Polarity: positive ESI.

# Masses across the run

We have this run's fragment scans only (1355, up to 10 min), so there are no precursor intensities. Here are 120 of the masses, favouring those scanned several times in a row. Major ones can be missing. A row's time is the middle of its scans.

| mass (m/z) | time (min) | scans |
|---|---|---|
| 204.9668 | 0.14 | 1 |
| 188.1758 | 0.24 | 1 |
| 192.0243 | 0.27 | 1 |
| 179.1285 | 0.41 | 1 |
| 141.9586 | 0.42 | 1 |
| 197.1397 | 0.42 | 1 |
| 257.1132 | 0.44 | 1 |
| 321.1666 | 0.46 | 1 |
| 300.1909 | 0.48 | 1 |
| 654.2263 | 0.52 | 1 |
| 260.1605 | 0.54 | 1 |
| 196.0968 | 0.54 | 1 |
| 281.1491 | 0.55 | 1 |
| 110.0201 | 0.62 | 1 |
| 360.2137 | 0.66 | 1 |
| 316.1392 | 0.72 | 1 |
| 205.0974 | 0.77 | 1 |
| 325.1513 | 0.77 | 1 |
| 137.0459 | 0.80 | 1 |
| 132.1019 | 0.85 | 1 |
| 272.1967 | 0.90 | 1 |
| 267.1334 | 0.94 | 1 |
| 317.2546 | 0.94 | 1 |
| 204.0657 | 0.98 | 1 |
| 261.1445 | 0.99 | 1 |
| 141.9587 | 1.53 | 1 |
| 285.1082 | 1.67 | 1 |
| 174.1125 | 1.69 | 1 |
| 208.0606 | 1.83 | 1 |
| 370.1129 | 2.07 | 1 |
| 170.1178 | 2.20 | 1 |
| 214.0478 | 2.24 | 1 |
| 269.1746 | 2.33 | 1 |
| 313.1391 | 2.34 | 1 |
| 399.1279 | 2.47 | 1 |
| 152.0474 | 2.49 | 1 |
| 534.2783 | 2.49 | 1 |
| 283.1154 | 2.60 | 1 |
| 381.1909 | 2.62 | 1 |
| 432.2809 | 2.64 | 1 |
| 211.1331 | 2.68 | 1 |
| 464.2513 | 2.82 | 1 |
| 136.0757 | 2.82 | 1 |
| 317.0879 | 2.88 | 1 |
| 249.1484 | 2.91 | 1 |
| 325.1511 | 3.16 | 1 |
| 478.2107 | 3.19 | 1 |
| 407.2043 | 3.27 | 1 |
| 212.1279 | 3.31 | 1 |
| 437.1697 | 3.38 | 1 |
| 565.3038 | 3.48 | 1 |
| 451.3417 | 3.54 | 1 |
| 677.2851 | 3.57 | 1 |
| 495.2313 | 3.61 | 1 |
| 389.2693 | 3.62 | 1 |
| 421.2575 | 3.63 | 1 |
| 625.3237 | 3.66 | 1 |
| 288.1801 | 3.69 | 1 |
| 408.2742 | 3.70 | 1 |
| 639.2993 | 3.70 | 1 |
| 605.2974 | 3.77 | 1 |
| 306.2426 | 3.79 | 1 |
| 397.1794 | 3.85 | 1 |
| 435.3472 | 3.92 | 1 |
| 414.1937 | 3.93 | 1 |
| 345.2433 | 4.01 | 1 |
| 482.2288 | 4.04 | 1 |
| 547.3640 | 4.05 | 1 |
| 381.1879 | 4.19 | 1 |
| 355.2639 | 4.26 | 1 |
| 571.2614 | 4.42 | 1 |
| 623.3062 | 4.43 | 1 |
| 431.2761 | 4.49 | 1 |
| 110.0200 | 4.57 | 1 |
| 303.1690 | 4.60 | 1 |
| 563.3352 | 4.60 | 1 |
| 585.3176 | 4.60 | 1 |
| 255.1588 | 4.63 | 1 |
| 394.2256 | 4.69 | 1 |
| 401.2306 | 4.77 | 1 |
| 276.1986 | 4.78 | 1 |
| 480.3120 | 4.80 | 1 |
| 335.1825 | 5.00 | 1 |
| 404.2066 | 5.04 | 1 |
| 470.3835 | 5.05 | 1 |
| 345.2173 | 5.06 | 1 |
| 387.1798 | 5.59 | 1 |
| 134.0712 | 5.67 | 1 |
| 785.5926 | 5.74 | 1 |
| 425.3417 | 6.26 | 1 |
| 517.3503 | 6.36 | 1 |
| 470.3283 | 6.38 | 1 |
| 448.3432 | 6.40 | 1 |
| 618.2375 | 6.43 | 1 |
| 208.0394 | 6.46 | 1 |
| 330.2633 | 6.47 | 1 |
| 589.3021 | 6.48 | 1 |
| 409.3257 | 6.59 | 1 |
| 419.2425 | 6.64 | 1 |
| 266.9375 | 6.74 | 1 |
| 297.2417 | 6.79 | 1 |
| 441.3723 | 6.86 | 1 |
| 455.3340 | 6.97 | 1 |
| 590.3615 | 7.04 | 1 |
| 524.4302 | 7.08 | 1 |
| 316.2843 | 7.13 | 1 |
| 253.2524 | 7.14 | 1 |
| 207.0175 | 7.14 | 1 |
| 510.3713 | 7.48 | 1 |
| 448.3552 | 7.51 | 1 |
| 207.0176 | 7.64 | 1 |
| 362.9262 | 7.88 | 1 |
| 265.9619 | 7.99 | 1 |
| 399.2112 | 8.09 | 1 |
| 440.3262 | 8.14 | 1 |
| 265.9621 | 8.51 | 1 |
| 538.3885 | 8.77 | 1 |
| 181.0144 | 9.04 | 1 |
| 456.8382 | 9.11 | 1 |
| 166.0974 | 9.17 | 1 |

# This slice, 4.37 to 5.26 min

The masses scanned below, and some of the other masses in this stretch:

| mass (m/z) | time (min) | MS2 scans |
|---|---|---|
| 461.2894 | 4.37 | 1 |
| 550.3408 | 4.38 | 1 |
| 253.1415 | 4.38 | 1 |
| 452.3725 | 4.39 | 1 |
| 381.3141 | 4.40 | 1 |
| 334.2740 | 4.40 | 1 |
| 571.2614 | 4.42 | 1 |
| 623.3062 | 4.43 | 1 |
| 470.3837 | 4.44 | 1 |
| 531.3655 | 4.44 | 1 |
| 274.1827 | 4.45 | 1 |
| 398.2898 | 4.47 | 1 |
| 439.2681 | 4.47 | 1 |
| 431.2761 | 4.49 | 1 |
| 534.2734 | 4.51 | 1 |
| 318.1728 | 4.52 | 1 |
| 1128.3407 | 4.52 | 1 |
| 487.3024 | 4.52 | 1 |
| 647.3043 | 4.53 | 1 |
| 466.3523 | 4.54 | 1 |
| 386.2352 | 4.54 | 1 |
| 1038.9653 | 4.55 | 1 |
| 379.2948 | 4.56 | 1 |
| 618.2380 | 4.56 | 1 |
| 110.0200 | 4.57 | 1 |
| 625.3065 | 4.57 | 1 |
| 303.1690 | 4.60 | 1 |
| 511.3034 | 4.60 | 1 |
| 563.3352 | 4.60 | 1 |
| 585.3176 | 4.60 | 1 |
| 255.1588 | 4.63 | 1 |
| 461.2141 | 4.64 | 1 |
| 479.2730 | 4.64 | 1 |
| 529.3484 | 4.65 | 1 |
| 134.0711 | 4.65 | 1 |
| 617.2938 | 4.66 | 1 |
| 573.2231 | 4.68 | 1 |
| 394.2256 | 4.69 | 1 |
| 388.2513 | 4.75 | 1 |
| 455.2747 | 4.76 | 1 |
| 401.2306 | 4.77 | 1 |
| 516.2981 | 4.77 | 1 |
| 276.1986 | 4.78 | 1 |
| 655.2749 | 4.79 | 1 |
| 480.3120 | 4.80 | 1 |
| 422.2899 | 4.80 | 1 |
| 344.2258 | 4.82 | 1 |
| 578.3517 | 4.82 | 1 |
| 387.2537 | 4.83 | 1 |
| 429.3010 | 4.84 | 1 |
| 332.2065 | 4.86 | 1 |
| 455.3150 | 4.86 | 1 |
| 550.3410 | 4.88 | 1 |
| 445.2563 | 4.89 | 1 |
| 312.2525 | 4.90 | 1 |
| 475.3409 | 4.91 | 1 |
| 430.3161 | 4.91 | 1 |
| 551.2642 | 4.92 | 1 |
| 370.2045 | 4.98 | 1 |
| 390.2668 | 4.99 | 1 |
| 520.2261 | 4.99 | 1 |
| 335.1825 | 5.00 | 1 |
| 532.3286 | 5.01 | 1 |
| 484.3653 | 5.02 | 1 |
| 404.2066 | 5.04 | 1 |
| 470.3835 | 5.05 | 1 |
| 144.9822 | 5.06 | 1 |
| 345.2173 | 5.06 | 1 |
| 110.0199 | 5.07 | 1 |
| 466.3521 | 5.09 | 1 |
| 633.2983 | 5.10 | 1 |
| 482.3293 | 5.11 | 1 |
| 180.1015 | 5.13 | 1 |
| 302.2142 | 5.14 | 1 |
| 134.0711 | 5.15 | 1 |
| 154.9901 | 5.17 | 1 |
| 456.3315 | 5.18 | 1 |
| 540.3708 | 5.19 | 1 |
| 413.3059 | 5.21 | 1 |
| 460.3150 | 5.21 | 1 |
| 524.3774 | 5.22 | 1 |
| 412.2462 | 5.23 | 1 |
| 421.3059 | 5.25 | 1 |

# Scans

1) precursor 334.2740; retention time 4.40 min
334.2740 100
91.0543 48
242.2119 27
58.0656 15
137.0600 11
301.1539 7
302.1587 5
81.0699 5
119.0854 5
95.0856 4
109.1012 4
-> C21H36NO2+; most likely C21H36NO2 as [M]+. No structure assigned. Likely class: Benzene and substituted derivatives.
Peaks:
58.0656 = C3H8N+
81.0699 = C6H9+
91.0543 = C7H7+
95.0856 = C7H11+
109.1012 = C8H13+
119.0854 = C9H11+
137.0600 = C8H9O2+ loss of C13H27N
242.2119 = C14H28NO2+ loss of C7H8
334.2740 = precursor
Candidates for C21H36NO2 [M]+, with the chance of each:
0.22 C[N+](C)(CCCCCCCCCCCC(=O)O)Cc1ccccc1 (in silico)
0.78 not listed

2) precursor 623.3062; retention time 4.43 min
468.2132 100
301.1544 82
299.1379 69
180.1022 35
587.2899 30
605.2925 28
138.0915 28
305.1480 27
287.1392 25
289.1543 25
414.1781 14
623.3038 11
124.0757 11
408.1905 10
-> C33H43N4O8+; most likely C33H42N4O8 as [M+H]+. No structure assigned. Likely class: Tetrapyrroles and derivatives.
Peaks:
124.0757 = C7H10NO+
138.0915 = C8H12NO+
180.1022 = C10H14NO2+
287.1392 = C16H19N2O3+
289.1543 = C16H21N2O3+
299.1379 = C17H19N2O3+
301.1544 = C17H21N2O3+
408.1905 = C23H26N3O4+
414.1781 = C22H26N2O6+•
468.2132 = C25H30N3O6+ loss of C8H13NO2
587.2899 = C33H39N4O6+ loss of 2 H2O
623.3038 = precursor

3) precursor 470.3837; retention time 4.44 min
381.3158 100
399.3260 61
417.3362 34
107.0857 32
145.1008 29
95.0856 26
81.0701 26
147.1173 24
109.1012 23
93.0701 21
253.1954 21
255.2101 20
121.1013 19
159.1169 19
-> Tentative composition C27H52NO5+.
Peaks:
81.0701 = C6H9+
93.0701 = C7H9+
95.0856 = C7H11+
107.0857 = C8H11+
109.1012 = C8H13+
121.1013 = C9H13+
145.1008 = C11H13+
147.1173 = C11H15+
159.1169 = C12H15+
253.1954 = C19H25+
255.2101 = C19H27+
381.3158 = C27H41O+
399.3260 = C27H43O2+
417.3362 = C27H45O3+ loss of 2 H2O + NH3

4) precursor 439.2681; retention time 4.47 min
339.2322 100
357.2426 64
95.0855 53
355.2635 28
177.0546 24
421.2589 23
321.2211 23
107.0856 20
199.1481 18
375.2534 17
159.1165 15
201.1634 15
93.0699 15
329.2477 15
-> The ion is C24H39O7+.
Peaks:
93.0699 = C7H9+
95.0855 = C7H11+
107.0856 = C8H11+
159.1165 = C12H15+
177.0546 = C10H9O3+
199.1481 = C15H19+
201.1634 = C15H21+
321.2211 = C23H29O+
329.2477 = C22H33O2+ loss of C2H6O5
339.2322 = C23H31O2+
357.2426 = C23H33O3+
375.2534 = C23H35O4+ loss of CH2O2 + H2O
421.2589 = C24H37O6+ loss of H2O

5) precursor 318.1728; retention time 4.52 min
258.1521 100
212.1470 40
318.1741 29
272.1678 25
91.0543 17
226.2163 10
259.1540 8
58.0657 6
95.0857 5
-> Tentative composition C15H28NO4S+.
Peaks:
58.0657 = C3H8N+
91.0543 = C7H7+
95.0857 = C7H11+
212.1470 = C12H22NS+ loss of C3H6O4
226.2163 = C14H28NO+ loss of CO3S
258.1521 = C13H24NO2S+ loss of C2H4O2
272.1678 = C14H26NO2S+ loss of CH2O2
318.1741 = precursor

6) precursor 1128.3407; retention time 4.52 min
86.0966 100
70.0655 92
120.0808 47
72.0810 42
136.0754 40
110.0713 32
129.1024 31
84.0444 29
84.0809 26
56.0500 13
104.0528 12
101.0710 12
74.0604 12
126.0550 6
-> Fragments with one fitting formula: 129.1024 C6H13N2O+, 120.0808 C8H10N+, 110.0713 C5H8N3+, 101.0710 C4H9N2O+, 86.0966 C5H12N+, 84.0809 C5H10N+, 84.0444 C4H6NO+, 74.0604 C3H8NO+, 72.0810 C4H10N+, 70.0655 C4H8N+, 56.0500 C3H6N+. Commonly read as 120.0808 (phenylalanine immonium), 110.0713 (histidine immonium), 86.0966 (leucine or isoleucine immonium), though other structures fit. No confident formula. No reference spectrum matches.

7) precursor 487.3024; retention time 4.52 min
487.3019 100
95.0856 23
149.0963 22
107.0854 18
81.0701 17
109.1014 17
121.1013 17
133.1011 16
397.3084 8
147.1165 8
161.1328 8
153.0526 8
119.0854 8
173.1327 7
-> C27H44NaO6+; most likely C27H44O6 as [M+Na]+. No structure assigned. Likely class: Steroids and steroid derivatives.
Peaks:
81.0701 = C6H9+
95.0856 = C7H11+
107.0854 = C8H11+
109.1014 = C8H13+
119.0854 = C9H11+
121.1013 = C9H13+
133.1011 = C10H13+
147.1165 = C11H15+
149.0963 = C10H13O+
153.0526 = C6H10NaO3+
161.1328 = C12H17+
173.1327 = C13H17+
487.3019 = precursor
Candidates for C27H44O6 [M+Na]+, with the chance of each:
0.05 CC(C)(O)CCC(O)C(C)(O)C1CCC2C3=CC(=O)C4CC(O)C(O)CC4(C)C3CCC21C
0.04 Ecdysone, CC(C(O)CCC(C)(C)O)C1CCC2(O)C3=CC(=O)C4CC(O)C(O)CC4(C)C3CCC12C
0.03 Ponasterone A, CC(C)CCC(O)C(C)(O)C1CCC2(O)C3=CC(=O)C4CC(O)C(O)CC4(C)C3CCC12C
0.03 2-Deoxy-20-hydroxyecdysone, CC(C)(O)CCC(O)C(C)(O)C1CCC2(O)C3=CC(=O)C4CC(O)CCC4(C)C3CCC12C
0.85 not listed

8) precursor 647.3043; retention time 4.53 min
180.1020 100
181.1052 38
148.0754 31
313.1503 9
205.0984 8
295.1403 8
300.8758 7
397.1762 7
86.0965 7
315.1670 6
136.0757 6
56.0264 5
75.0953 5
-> C33H44N4NaO8+; most likely C33H44N4O8 as [M+Na]+. No structure assigned. Likely class: Tetrapyrroles and derivatives. This ion alone may not settle the call.
Peaks:
86.0965 = C5H12N+
136.0757 = C8H10NO+
148.0754 = C9H10NO+
180.1020 = C10H14NO2+
313.1503 = C13H21N4O5+

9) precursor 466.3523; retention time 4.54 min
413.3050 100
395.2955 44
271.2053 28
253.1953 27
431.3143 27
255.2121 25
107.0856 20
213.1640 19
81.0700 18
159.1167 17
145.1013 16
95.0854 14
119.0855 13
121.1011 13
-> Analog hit: a known compound | CCC1C(O)C2C(CC(O)C3(C)C(C(C)CC(C)C(=O)O)CCC23)C2(C)CCC(O)CC12 | [M+NH4]+ | delta -2.0157 | -H2. Formula C27H44O5, [M+NH4]+. The scaffold is a hypothesis.
Peaks:
81.0700 = C6H9+
95.0854 = C7H11+
107.0856 = C8H11+
119.0855 = C9H11+
121.1011 = C9H13+
145.1013 = C11H13+
159.1167 = C12H15+
213.1640 = C16H21+
253.1953 = C19H25+
395.2955 = C27H39O2+
413.3050 = C27H41O3+ loss of 2 H2O + NH3

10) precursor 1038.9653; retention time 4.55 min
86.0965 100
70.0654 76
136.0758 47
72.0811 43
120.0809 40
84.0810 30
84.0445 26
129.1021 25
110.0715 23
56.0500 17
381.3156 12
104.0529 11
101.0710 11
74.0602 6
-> Fragments with one fitting formula: 120.0809 C8H10N+, 101.0710 C4H9N2O+, 86.0965 C5H12N+, 84.0810 C5H10N+, 84.0445 C4H6NO+, 74.0602 C3H8NO+, 72.0811 C4H10N+, 70.0654 C4H8N+, 56.0500 C3H6N+. Commonly read as 120.0809 (phenylalanine immonium), 86.0965 (leucine or isoleucine immonium), 84.0810 (lysine or pipecolate immonium), though other structures fit. No confident formula. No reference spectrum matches.

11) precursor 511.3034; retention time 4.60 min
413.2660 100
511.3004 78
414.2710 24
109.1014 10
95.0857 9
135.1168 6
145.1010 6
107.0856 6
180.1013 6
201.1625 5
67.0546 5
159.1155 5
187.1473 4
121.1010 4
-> C29H44NaO6+; most likely C29H44O6 as [M+Na]+. No structure assigned.
Peaks:
67.0546 = C5H7+
95.0857 = C7H11+
107.0856 = C8H11+
109.1014 = C8H13+
121.1010 = C9H13+
135.1168 = C10H15+
145.1010 = C11H13+
187.1473 = C14H19+
413.2660 = C24H38NaO4+ loss of C5H6O2
511.3004 = precursor

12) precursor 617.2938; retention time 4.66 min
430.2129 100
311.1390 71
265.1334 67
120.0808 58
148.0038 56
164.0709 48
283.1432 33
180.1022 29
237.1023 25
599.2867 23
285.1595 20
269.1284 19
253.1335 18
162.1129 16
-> C34H41N4O7+; most likely C34H40N4O7 as [M+H]+. No structure assigned.
Peaks:
120.0808 = C8H10N+
162.1129 = C7H16NO3+
164.0709 = C9H10NO2+
180.1022 = C10H14NO2+
237.1023 = C15H13N2O+
253.1335 = C16H17N2O+
265.1334 = C17H17N2O+
269.1284 = C16H17N2O2+
283.1432 = C17H19N2O2+
285.1595 = C17H21N2O2+
311.1390 = C18H19N2O3+
430.2129 = C26H28N3O3+ loss of C8H13NO4
599.2867 = C34H39N4O6+ loss of H2O
Candidates for C34H40N4O7 [M+H]+, with the chance of each:
0.11 C=CC1=C(C)C(Cc2[nH]c(C3c4[nH]c(Cc5[nH]c(C=O)c(C)c5CC)c(C)c4C(O)C3C(=O)O)c(CCC(=O)O)c2C)NC1=O (in silico)
0.89 not listed

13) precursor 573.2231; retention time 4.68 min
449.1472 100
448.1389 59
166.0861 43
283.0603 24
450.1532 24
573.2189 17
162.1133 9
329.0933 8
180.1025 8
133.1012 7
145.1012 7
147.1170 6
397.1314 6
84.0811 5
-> Fragments with one fitting formula: 162.1133 C7H16NO3+, 147.1170 C11H15+, 145.1012 C11H13+, 133.1012 C10H13+, 84.0811 C5H10N+. Formula candidates: C32H33N2O8+, score 0.12. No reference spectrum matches.

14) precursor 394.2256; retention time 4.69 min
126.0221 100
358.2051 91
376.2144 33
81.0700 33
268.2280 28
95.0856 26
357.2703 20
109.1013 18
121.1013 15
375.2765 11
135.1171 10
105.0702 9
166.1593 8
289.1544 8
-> C18H36NO6S+; most likely C18H35NO6S as [M+H]+. No structure assigned. Likely class: Fatty Acyls.
Peaks:
81.0700 = C6H9+
95.0856 = C7H11+
105.0702 = C8H9+
109.1013 = C8H13+
121.1013 = C9H13+
126.0221 = C2H8NO3S+
135.1171 = C10H15+
166.1593 = C11H20N+
268.2280 = C16H30NO2+ loss of C2H6O4S
358.2051 = C18H32NO4S+ loss of 2 H2O
376.2144 = C18H34NO5S+ loss of H2O
Candidates for C18H35NO6S [M+H]+, with the chance of each:
0.19 O=C(O)CCCCCCCCCCCCCCC(=O)NCCS(=O)(=O)O (in silico)
0.81 not listed

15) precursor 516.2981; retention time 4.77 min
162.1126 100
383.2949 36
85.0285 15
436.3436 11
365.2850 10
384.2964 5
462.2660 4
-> The ion is C26H46NO7S+. Likely class: Steroids and steroid derivatives.
Peaks:
85.0285 = C4H5O2+
162.1126 = C7H16NO3+
436.3436 = C26H46NO4+ loss of SO3
462.2660 = C26H40NO4S+ loss of 3 H2O

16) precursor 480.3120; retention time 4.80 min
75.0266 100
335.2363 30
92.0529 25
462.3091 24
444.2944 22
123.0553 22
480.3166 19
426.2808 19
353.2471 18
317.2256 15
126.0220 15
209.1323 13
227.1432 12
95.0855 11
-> C27H46NO4S+; most likely C27H45NO4S as [M+H]+. No structure assigned. Likely class: Steroids and steroid derivatives.
Peaks:
75.0266 = C3H7S+
92.0529 = C3H10NS+
95.0855 = C7H11+
126.0220 = C2H8NO3S+
209.1323 = C16H17+
227.1432 = C16H19O+
317.2256 = C24H29+
335.2363 = C24H31O+
353.2471 = C24H33O2+
444.2944 = C27H42NO2S+ loss of 2 H2O
480.3166 = precursor
Candidates for C27H45NO4S [M+H]+, with the chance of each:
0.14 CSCCNC(=O)CCC(C)C1CCC2C3C(O)CC4CC(O)CCC4(C)C3CC(=O)C12C (in silico)
0.86 not listed

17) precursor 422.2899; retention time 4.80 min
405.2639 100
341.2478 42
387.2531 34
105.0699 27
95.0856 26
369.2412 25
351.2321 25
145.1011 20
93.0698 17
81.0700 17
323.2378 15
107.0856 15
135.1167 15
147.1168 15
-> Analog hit: 12-Ketolithocholic acid | CC(CCC(=O)O)C1CCC2C3CCC4CC(O)CCC4(C)C3CC(=O)C12C | [M+NH4]+ | delta +13.9793 | +O -H2. That gives C24H36O5 ([M+NH4]+). Treat the relationship as a lead only.
Peaks:
81.0700 = C6H9+
93.0698 = C7H9+
95.0856 = C7H11+
105.0699 = C8H9+
107.0856 = C8H11+
135.1167 = C10H15+
145.1011 = C11H13+
147.1168 = C11H15+
323.2378 = C23H31O+
351.2321 = C24H31O2+
369.2412 = C24H33O3+ loss of 2 H2O + NH3
387.2531 = C24H35O4+ loss of H2O + NH3
405.2639 = C24H37O5+ loss of NH3

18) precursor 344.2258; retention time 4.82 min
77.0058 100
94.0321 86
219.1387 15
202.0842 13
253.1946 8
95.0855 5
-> The ion is C18H34NO3S+.
Peaks:
77.0058 = C2H5OS+
94.0321 = C2H8NOS+
95.0855 = C7H11+

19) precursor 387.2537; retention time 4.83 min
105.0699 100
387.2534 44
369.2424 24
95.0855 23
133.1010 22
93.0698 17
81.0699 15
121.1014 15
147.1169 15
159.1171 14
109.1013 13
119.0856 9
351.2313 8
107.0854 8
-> Appears at about the same time as scan 17, and together they fit one molecule, C24H36O5, as [M+NH4]+ there and [M+H-H2O]+ here. The ion is then C24H35O4+.
Peaks:
81.0699 = C6H9+
93.0698 = C7H9+
95.0855 = C7H11+
105.0699 = C8H9+
107.0854 = C8H11+
109.1013 = C8H13+
119.0856 = C9H11+
121.1014 = C9H13+
133.1010 = C10H13+
147.1169 = C11H15+
159.1171 = C12H15+
351.2313 = C24H31O2+ loss of 2 H2O
369.2424 = C24H33O3+ loss of H2O
387.2534 = precursor

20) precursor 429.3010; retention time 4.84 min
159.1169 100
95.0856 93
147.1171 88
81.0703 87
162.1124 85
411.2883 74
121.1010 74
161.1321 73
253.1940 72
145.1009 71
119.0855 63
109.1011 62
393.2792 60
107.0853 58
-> The ion is C27H41O4+.
Peaks:
81.0703 = C6H9+
95.0856 = C7H11+
107.0853 = C8H11+
109.1011 = C8H13+
119.0855 = C9H11+
121.1010 = C9H13+
145.1009 = C11H13+
147.1171 = C11H15+
159.1169 = C12H15+
161.1321 = C12H17+
253.1940 = C19H25+ loss of C8H16O4
393.2792 = C27H37O2+ loss of 2 H2O
411.2883 = C27H39O3+ loss of H2O

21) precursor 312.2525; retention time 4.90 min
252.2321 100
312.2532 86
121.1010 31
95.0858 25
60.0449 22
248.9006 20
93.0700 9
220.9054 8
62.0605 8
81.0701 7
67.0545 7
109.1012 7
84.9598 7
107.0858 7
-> The ion is C18H34NO3+.
Peaks:
60.0449 = C2H6NO+
62.0605 = C2H8NO+
67.0545 = C5H7+
81.0701 = C6H9+
93.0700 = C7H9+
95.0858 = C7H11+
107.0858 = C8H11+
109.1012 = C8H13+
121.1010 = C9H13+ loss of C9H21NO3
252.2321 = C16H30NO+ loss of C2H4O2
312.2532 = precursor

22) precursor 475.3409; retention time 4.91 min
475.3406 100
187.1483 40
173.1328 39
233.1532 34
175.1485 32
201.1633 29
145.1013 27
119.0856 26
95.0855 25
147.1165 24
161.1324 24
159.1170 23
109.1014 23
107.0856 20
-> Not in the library, but it fragments like ilexgeninA (CC1CCC2(C(=O)O)CCC3(C)C(=CCC4C5(C)CCC(O)C(C)(C(=O)O)C5CCC43C)C2C1(C)O) offset by -27.9949 = -CO. That gives C29H46O5 ([M+H]+). The formula is firmer than the structure.
Peaks:
95.0855 = C7H11+
107.0856 = C8H11+
109.1014 = C8H13+
119.0856 = C9H11+
145.1013 = C11H13+
147.1165 = C11H15+
159.1170 = C12H15+
161.1324 = C12H17+
173.1328 = C13H17+
175.1485 = C13H19+
187.1483 = C14H19+
201.1633 = C15H21+
475.3406 = precursor

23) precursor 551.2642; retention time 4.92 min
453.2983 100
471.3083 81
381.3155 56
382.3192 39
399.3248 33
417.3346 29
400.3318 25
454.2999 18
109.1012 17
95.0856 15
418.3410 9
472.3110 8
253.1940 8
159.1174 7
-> C27H44NaO8S+; most likely C27H44O8S as [M+Na]+. No structure assigned. Likely class: Steroids and steroid derivatives.
Peaks:
95.0856 = C7H11+
109.1012 = C8H13+
159.1174 = C12H15+
382.3192 = C25H43NaO+•
399.3248 = C25H44NaO2+ loss of C2O6S
453.2983 = C27H42NaO4+ loss of H2O4S
471.3083 = C27H44NaO5+ loss of SO3

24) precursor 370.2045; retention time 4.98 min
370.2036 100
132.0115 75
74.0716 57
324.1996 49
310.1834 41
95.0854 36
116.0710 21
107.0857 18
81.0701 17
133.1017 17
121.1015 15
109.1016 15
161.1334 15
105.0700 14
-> C19H32NO4S+; most likely C19H31NO4S as [M+H]+. No structure assigned.
Peaks:
81.0701 = C6H9+
95.0854 = C7H11+
105.0700 = C8H9+
107.0857 = C8H11+
109.1016 = C8H13+
116.0710 = C5H10NO2+
121.1015 = C9H13+
132.0115 = C4H6NO2S+
133.1017 = C10H13+
161.1334 = C12H17+
310.1834 = C17H28NO2S+ loss of C2H4O2
324.1996 = C18H30NO2S+ loss of CH2O2
370.2036 = precursor

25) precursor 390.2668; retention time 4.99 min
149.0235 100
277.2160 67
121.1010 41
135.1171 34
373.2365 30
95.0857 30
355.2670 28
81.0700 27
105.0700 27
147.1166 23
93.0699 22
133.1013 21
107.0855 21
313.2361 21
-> The ion is best explained as C20H40NO4S+.
Peaks:
81.0700 = C6H9+
93.0699 = C7H9+
95.0857 = C7H11+
105.0700 = C8H9+
107.0855 = C8H11+
121.1010 = C9H13+
133.1013 = C10H13+
135.1171 = C10H15+
147.1166 = C11H15+
277.2160 = C18H29O2+
313.2361 = C18H33O4+ loss of C2H7NS

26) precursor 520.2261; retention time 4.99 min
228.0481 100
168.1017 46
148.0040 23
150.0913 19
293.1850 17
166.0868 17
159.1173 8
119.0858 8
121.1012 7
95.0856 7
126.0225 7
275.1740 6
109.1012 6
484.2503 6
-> Fragments with one fitting formula: 159.1173 C12H15+, 121.1012 C9H13+, 119.0858 C9H11+, 109.1012 C8H13+, 95.0856 C7H11+. No confident formula. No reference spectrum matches.

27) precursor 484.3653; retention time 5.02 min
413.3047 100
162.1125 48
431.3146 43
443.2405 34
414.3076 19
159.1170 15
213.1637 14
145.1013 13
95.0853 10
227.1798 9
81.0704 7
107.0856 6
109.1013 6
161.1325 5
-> The ion is C27H50NO6+. Likely class: Steroids and steroid derivatives.
Peaks:
81.0704 = C6H9+
95.0853 = C7H11+
107.0856 = C8H11+
109.1013 = C8H13+
145.1013 = C11H13+
159.1170 = C12H15+
161.1325 = C12H17+
162.1125 = C7H16NO3+
213.1637 = C16H21+
227.1798 = C17H23+
413.3047 = C27H41O3+
431.3146 = C27H43O4+ loss of 2 H2O + NH3

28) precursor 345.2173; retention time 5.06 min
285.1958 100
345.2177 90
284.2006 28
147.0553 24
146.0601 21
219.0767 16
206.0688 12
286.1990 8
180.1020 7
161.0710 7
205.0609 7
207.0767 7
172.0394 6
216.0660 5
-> C20H29N2O3+; most likely C20H28N2O3 as [M+H]+. No structure assigned.
Peaks:
146.0601 = C9H8NO+ loss of C11H21NO2
147.0553 = C8H7N2O+ loss of C12H22O2
161.0710 = C9H9N2O+ loss of C11H20O2
172.0394 = C10H6NO2+ loss of C10H23NO
180.1020 = C10H14NO2+ loss of C10H15NO
205.0609 = C10H9N2O3+ loss of C10H20
206.0688 = C10H10N2O3+•
207.0767 = C10H11N2O3+ loss of C10H18
216.0660 = C12H10NO3+ loss of C8H19N
219.0767 = C11H11N2O3+ loss of C9H18
284.2006 = C19H26NO+ loss of CH3NO2
285.1958 = C18H25N2O+ loss of C2H4O2
345.2177 = precursor

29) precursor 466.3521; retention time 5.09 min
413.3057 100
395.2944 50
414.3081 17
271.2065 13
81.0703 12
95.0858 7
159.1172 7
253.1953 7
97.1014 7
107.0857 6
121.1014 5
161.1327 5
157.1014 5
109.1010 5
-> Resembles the [M+NH4]+ spectrum of trihydroxycholestanoic acid (CC(CCCC(C)C1CCC2C3C(O)CC4CC(O)CCC4(C)C3CC(O)C12C)C(=O)O, m/z 468.3684); the precursor differs by -H2. So [M+NH4]+ of C27H44O5. The scaffold is a hypothesis.
Peaks:
81.0703 = C6H9+
95.0858 = C7H11+
97.1014 = C7H13+
107.0857 = C8H11+
109.1010 = C8H13+
121.1014 = C9H13+
157.1014 = C12H13+
159.1172 = C12H15+
161.1327 = C12H17+
253.1953 = C19H25+
395.2944 = C27H39O2+
413.3057 = C27H41O3+ loss of 2 H2O + NH3

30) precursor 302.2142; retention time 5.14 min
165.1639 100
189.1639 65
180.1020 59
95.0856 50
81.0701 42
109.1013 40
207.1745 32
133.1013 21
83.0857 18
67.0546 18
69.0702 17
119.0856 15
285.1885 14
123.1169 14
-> Tentative composition C16H32NO2S+. A better scan would help confirm this.
Peaks:
67.0546 = C5H7+
69.0702 = C5H9+
81.0701 = C6H9+
83.0857 = C6H11+
95.0856 = C7H11+
109.1013 = C8H13+ loss of C8H19NO2S
119.0856 = C9H11+
123.1169 = C9H15+ loss of C7H17NO2S
133.1013 = C10H13+
165.1639 = C12H21+ loss of C4H11NO2S
189.1639 = C14H21+
207.1745 = C14H23O+
285.1885 = C16H29O2S+ loss of NH3

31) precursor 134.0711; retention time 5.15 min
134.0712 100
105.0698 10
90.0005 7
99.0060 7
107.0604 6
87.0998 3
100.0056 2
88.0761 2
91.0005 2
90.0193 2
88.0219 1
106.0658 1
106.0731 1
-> The ion is C7H8N3+. A better scan would help confirm this.

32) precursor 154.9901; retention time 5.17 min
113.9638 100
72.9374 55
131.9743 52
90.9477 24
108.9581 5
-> Reads as inorganic or metal-containing ion.

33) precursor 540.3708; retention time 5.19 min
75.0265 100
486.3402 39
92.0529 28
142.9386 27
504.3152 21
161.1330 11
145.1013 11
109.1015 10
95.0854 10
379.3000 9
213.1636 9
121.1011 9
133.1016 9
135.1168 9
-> Tentative composition C30H54NO5S+.
Peaks:
75.0265 = C3H7S+
92.0529 = C3H10NS+
95.0854 = C7H11+
109.1015 = C8H13+
121.1011 = C9H13+
133.1016 = C10H13+
135.1168 = C10H15+
145.1013 = C11H13+
161.1330 = C12H17+
213.1636 = C16H21+
379.3000 = C27H39O+
486.3402 = C30H48NO2S+ loss of 3 H2O

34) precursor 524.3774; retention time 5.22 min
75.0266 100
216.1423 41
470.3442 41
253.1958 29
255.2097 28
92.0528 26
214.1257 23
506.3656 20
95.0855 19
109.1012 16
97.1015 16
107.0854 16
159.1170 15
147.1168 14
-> C30H54NO4S+; most likely C30H53NO4S as [M+H]+. No structure assigned. Likely class: Steroids and steroid derivatives.
Peaks:
75.0266 = C3H7S+
92.0528 = C3H10NS+
95.0855 = C7H11+
97.1015 = C7H13+
107.0854 = C8H11+
109.1012 = C8H13+
147.1168 = C11H15+
159.1170 = C12H15+
214.1257 = C11H20NOS+
216.1423 = C11H22NOS+
253.1958 = C19H25+
255.2097 = C19H27+
470.3442 = C30H48NOS+ loss of 3 H2O
506.3656 = C30H52NO3S+ loss of H2O
Candidates for C30H53NO4S [M+H]+, with the chance of each:
0.22 CSCCNC(=O)C(C)CCCC(C)C1CCC2C3C(O)CC4CC(O)CCC4(C)C3CC(O)C12C (in silico)
0.78 not listed

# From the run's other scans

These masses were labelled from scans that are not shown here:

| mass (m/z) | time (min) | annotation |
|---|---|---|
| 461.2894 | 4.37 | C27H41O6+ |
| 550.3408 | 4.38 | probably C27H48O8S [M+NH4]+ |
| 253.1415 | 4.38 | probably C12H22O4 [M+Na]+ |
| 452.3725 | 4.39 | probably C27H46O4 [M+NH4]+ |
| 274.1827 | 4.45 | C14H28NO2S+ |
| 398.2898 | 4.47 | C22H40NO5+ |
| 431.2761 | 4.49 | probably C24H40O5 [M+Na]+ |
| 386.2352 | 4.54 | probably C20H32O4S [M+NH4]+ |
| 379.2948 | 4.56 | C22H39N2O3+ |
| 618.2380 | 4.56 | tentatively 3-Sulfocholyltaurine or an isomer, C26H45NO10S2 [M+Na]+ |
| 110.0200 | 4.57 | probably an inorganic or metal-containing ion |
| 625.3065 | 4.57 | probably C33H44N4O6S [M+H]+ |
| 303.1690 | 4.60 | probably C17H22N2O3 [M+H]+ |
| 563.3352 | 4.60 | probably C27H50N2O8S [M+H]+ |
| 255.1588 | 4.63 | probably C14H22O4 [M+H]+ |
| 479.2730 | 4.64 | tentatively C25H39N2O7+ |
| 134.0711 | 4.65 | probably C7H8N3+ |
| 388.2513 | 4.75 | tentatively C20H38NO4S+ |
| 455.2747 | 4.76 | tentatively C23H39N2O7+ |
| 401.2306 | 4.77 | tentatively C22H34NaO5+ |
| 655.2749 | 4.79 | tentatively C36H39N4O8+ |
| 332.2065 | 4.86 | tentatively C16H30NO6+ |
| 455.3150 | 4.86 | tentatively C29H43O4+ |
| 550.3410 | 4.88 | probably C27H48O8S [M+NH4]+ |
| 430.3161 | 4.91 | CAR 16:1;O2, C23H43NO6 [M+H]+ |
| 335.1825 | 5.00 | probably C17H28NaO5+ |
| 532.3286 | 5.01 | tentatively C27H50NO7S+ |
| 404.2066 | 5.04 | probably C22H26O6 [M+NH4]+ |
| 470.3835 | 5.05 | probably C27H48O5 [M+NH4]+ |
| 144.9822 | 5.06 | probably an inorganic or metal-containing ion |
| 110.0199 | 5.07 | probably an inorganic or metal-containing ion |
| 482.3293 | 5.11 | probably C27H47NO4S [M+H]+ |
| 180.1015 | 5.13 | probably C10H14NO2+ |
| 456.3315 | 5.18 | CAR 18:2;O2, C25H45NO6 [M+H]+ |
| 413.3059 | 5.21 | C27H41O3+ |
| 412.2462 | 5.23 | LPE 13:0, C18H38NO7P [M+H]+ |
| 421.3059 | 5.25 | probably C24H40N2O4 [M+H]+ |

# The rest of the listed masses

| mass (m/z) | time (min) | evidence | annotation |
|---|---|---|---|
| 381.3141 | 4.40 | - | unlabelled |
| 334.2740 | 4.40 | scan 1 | probably C21H36NO2 [M]+ |
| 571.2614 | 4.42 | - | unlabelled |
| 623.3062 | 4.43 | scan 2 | probably C33H42N4O8 [M+H]+ |
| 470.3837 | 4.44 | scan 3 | tentatively C27H52NO5+ |
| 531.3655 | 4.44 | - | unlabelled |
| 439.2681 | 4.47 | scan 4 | C24H39O7+ |
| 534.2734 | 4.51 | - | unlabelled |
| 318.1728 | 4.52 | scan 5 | tentatively C15H28NO4S+ |
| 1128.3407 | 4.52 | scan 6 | unlabelled |
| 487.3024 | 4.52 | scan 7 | probably C27H44O6 [M+Na]+ |
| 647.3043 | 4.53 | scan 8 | probably C33H44N4O8 [M+Na]+ |
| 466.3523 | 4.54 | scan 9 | probably C27H44O5 [M+NH4]+ |
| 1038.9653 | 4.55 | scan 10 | unlabelled |
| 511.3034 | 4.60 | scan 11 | probably C29H44O6 [M+Na]+ |
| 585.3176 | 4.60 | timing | probably [M+Na]+ of the molecule that gives 563.3352 (C27H50N2O8S) |
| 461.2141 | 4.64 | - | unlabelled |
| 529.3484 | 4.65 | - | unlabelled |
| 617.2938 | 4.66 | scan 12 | probably C34H40N4O7 [M+H]+ |
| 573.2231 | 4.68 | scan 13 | unlabelled |
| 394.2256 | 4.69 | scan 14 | probably C18H35NO6S [M+H]+ |
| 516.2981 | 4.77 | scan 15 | C26H46NO7S+ |
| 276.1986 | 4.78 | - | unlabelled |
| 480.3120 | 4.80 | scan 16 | probably C27H45NO4S [M+H]+ |
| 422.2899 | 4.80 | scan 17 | probably C24H36O5 [M+NH4]+ |
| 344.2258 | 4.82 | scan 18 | C18H34NO3S+ |
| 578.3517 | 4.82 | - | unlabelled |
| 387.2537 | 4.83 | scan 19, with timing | probably [M+H-H2O]+ of the molecule that gives 422.2899 (C24H36O5) |
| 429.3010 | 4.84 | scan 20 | C27H41O4+ |
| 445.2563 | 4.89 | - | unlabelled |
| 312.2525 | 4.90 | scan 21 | C18H34NO3+ |
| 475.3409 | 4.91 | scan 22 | probably C29H46O5 [M+H]+ |
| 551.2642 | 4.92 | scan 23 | probably C27H44O8S [M+Na]+ |
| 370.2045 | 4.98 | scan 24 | probably C19H31NO4S [M+H]+ |
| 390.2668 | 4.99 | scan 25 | C20H40NO4S+ |
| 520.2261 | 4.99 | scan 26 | unlabelled |
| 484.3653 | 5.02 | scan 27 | C27H50NO6+ |
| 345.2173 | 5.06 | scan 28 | probably C20H28N2O3 [M+H]+ |
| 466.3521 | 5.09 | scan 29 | probably C27H44O5 [M+NH4]+ |
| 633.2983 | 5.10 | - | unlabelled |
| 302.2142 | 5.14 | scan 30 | tentatively C16H32NO2S+ |
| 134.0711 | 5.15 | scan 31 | probably C7H8N3+ |
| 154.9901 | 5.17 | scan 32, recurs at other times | probably an inorganic or metal-containing ion (perhaps background, or a peak's tail) |
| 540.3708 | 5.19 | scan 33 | tentatively C30H54NO5S+ |
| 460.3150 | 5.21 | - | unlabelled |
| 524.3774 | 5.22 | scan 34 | probably C30H53NO4S [M+H]+ |

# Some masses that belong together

- At 4.60 min, 2 masses probably come from one molecule, C27H50N2O8S: 563.3352 [M+H]+ and 585.3176 [M+Na]+.
- At 4.80 min, 2 masses probably come from one molecule, C24H36O5: 422.2899 [M+NH4]+ and 387.2537 [M+H-H2O]+.